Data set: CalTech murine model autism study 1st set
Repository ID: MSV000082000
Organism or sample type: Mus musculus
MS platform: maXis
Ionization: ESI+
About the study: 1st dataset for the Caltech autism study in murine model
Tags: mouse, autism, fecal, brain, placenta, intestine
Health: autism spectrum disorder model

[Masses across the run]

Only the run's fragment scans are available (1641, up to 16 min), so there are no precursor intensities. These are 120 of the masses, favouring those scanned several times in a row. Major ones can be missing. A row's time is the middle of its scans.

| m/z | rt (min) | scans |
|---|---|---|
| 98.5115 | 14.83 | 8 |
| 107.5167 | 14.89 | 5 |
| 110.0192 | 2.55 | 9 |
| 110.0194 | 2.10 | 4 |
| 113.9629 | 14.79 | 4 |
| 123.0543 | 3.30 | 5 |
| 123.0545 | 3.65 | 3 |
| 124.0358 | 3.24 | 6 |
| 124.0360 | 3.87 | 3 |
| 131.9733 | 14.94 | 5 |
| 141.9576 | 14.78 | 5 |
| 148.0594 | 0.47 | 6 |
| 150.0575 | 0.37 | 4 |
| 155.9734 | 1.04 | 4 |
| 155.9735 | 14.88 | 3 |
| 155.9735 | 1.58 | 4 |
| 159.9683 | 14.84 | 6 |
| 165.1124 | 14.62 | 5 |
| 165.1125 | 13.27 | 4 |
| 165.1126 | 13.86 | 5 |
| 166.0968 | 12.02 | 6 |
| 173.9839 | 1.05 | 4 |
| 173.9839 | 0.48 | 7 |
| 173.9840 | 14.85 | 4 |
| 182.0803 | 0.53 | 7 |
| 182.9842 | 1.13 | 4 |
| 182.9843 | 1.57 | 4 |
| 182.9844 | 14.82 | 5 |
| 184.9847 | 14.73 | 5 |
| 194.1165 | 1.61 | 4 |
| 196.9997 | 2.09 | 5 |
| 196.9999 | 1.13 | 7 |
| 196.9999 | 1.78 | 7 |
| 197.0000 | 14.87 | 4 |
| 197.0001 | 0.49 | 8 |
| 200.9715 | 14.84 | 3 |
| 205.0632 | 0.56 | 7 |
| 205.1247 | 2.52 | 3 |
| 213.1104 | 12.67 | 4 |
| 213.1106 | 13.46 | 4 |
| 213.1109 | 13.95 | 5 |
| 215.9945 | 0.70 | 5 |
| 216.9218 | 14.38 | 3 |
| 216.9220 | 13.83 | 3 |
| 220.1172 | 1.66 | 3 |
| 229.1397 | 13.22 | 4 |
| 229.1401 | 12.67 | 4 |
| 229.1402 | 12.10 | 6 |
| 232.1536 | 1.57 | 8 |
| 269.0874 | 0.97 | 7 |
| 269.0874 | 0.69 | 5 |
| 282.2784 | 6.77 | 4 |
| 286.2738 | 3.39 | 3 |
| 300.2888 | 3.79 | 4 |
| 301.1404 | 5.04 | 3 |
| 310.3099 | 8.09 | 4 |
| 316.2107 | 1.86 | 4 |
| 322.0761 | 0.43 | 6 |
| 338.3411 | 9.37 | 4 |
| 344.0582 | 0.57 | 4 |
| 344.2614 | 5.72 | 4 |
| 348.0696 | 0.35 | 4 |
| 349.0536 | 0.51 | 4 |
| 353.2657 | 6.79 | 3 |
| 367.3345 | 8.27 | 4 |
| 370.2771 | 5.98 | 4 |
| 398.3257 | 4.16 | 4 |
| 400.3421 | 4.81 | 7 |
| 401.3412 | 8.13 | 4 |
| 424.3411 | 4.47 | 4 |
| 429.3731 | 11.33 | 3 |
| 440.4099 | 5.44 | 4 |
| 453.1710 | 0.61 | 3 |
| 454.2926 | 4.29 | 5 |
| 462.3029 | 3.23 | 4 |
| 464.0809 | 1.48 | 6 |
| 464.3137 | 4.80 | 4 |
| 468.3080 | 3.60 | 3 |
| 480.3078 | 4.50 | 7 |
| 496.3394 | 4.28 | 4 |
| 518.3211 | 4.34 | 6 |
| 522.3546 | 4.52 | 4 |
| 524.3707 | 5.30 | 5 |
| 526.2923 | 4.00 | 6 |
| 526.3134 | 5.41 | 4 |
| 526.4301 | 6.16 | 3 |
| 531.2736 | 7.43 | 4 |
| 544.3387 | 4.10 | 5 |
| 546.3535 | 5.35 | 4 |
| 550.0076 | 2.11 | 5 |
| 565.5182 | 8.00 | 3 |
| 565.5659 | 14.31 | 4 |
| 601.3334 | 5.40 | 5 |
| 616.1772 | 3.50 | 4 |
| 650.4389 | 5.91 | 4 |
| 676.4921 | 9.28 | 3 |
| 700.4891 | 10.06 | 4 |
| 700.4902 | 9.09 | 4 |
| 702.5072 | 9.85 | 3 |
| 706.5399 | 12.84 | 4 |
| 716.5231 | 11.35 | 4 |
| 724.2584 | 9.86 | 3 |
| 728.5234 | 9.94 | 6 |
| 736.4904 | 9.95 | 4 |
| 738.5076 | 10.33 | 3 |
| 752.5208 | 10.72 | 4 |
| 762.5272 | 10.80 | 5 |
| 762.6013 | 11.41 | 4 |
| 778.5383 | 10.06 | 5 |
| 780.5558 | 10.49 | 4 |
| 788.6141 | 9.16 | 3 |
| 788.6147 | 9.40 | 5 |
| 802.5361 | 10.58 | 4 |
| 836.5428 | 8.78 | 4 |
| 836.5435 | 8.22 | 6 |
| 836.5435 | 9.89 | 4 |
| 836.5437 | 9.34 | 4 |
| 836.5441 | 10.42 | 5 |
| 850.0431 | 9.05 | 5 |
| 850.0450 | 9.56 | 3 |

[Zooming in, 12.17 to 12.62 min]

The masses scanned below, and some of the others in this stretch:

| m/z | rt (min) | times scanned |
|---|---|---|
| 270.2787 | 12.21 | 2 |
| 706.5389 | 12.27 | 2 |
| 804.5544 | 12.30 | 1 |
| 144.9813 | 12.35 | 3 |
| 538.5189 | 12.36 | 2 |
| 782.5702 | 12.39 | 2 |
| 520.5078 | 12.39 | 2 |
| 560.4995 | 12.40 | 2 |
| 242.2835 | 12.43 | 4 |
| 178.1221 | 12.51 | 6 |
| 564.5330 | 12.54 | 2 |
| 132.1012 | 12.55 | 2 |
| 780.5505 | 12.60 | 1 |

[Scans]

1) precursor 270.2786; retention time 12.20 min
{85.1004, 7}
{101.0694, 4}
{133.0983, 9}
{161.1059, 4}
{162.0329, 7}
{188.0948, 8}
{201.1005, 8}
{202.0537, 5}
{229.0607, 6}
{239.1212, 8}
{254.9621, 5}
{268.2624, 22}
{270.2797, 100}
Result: Small ions: 85.1004 C6H13+.

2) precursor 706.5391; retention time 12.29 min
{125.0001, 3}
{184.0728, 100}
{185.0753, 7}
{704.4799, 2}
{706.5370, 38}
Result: Ion C38H77NO8P+, likely [M+H]+ of C38H76NO8P; structure open. (p = 1.00). Likely class: Glycerophospholipids.
Peak formulas, by exact mass:
- 184.0728 C5H15NO4P+
- 706.5370 C38H77NO8P+ (precursor)

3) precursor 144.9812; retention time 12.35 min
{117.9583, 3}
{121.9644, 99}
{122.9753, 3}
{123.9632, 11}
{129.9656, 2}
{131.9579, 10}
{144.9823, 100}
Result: Likely inorganic or metal-containing ion. (p = 0.80)

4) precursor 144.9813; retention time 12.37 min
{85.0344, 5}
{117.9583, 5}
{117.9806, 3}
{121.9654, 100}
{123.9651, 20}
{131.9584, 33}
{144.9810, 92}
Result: Likely inorganic or metal-containing ion. (p = 0.80)

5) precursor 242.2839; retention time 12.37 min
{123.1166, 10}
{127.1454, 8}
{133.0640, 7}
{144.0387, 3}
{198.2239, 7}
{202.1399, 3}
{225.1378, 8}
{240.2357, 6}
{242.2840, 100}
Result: Composition C16H36N+; not identified further.

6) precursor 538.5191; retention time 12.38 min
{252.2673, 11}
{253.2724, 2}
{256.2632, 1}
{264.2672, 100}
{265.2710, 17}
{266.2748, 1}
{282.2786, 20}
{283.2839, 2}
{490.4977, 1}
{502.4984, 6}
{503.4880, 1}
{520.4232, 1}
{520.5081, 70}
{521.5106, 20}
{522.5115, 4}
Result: ceramide; Cer 18:1;O2/16:0; C34H67NO3; [M+H]+.
Peak formulas, by exact mass:
- 252.2673 C17H34N+
- 264.2672 C18H34N+
- 282.2786 C18H36NO+
- 502.4984 C34H64NO+ (2 H2O lost)
- 520.5081 C34H66NO2+ (H2O lost)

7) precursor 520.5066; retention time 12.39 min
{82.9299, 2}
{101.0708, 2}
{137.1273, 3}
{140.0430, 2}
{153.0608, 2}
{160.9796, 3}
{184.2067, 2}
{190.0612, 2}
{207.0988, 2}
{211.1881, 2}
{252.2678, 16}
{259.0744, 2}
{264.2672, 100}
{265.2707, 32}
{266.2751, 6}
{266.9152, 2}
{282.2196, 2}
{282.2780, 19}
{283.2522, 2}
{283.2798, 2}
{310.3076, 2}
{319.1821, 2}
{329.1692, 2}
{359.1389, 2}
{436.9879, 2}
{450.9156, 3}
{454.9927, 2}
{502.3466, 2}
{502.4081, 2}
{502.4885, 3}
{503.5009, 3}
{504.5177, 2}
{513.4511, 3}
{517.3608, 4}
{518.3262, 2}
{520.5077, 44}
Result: Elutes with scan 6, and together they fit one molecule, C34H67NO3, as [M+H]+ there and [M+H-H2O]+ here. That would make the ion C34H66NO2+.
Peak formulas, by exact mass:
- 252.2678 C17H34N+
- 264.2672 C18H34N+
- 282.2780 C18H36NO+
- 520.5077 C34H66NO2+ (precursor)

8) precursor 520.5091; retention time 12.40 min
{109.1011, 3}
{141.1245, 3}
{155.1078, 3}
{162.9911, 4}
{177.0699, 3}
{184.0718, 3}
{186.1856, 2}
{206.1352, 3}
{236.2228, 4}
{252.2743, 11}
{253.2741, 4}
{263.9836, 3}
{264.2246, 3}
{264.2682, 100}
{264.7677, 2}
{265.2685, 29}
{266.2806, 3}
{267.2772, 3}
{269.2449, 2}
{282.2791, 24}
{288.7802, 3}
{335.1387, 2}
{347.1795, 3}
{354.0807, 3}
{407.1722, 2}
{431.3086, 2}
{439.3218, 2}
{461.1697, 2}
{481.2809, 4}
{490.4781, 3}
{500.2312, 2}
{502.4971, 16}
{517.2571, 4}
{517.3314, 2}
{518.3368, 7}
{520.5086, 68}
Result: Elutes with scan 6, and together they fit one molecule, C34H67NO3, as [M+H]+ there and [M+H-H2O]+ here. That would make the ion C34H66NO2+.
Peak formulas, by exact mass:
- 264.2682 C18H34N+
- 282.2791 C18H36NO+
- 502.4971 C34H64NO+ (H2O lost)
- 520.5086 C34H66NO2+ (precursor)

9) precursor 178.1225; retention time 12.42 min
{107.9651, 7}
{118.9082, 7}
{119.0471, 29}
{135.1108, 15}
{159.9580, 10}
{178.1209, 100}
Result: Tentative composition C11H16NO+.

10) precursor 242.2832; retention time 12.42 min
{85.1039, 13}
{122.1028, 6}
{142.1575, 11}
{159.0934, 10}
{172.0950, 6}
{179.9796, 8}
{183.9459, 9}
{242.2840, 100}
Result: Composition C16H36N+; not identified further.

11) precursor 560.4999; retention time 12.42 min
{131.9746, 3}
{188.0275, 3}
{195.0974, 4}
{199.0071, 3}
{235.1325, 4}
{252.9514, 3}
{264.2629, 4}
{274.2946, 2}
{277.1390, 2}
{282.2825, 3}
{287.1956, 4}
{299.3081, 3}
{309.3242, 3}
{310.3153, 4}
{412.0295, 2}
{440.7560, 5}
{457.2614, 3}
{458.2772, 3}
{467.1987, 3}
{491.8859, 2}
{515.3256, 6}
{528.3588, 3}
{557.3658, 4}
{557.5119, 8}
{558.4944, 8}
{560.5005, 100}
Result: Appears at about the same time as scan 6, and the two masses fit one molecule, C34H67NO3, as [M+H]+ there and [M+Na]+ here. That would make the ion C34H67NNaO3+.

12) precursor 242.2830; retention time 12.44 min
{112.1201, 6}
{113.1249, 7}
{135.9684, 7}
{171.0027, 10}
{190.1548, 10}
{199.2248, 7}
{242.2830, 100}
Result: Tentative composition C16H36N+.

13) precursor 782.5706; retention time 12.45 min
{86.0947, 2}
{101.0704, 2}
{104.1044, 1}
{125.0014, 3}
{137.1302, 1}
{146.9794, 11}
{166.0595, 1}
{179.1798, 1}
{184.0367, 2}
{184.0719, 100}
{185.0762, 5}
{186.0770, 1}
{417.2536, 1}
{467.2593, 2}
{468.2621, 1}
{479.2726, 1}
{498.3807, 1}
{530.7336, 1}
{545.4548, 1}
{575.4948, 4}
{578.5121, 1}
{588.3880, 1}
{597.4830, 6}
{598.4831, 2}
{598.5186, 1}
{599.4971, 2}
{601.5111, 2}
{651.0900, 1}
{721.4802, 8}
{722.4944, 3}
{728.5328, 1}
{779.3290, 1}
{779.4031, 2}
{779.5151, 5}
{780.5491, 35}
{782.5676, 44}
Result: Tentative composition C44H81NO8P+. (p = 0.70). Likely class: Glycerophospholipids.
Peak formulas, by exact mass:
- 184.0719 C5H15NO4P+
- 782.5676 C44H81NO8P+ (precursor)

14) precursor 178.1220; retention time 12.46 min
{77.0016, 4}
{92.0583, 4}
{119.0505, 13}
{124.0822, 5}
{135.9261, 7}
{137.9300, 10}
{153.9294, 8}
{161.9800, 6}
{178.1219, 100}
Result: Tentative composition C11H16NO+.

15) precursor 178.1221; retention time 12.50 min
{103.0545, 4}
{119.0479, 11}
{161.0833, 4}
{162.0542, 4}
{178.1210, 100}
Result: Composition C11H16NO+; not identified further. (p = 0.98).
Peak formulas, by exact mass:
- 103.0545 C8H7+ (C3H9NO lost)
- 119.0479 C8H7O+ (C3H9N lost)
- 178.1210 C11H16NO+ (precursor)

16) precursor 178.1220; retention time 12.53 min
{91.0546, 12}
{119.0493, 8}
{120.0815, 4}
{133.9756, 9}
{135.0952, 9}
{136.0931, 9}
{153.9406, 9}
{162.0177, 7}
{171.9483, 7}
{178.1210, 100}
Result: Tentative composition C11H16NO+.

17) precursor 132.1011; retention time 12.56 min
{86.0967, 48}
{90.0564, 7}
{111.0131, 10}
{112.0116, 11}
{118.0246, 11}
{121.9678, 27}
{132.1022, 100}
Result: Ion C6H14NO2+, likely [M+H]+ of C6H13NO2; structure open.

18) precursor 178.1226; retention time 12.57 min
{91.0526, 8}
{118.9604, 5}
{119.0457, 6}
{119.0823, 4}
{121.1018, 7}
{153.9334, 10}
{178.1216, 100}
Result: Tentative composition C11H16NO+.

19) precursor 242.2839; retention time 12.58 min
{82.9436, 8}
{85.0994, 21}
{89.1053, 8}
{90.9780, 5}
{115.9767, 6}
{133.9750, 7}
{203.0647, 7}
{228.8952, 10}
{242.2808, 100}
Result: Composition C16H36N+; not identified further.

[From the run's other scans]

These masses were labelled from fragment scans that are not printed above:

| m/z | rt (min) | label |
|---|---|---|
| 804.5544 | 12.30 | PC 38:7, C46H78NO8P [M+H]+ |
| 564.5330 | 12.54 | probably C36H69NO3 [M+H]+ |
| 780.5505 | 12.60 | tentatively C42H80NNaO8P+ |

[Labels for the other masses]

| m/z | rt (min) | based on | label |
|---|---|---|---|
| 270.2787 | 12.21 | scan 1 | no label |
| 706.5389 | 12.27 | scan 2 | probably C38H76NO8P [M+H]+ |
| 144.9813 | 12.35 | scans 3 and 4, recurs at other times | probably an inorganic or metal-containing ion (perhaps background, or a peak's tail) |
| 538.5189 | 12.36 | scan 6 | Cer 18:1;O2/16:0, C34H67NO3 [M+H]+ |
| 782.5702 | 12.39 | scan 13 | tentatively C44H81NO8P+ |
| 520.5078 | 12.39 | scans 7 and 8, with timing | probably [M+H-H2O]+ of the molecule that gives 538.5189 (Cer 18:1;O2/16:0) |
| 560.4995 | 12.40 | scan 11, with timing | probably [M+Na]+ of the molecule that gives 538.5189 (Cer 18:1;O2/16:0) |
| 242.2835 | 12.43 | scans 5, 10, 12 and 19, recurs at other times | probably C16H36N+ (perhaps background, or a peak's tail) |
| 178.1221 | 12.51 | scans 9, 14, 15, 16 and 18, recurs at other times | tentatively C11H16NO+ (perhaps background, or a peak's tail) |
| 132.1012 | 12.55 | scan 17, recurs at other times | probably C6H13NO2 [M+H]+ (perhaps background, or a peak's tail) |

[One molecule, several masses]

- At 12.36 min, 3 masses probably come from one molecule, Cer 18:1;O2/16:0 (C34H67NO3): 538.5189 [M+H]+, 560.4995 [M+Na]+ and 520.5078 [M+H-H2O]+.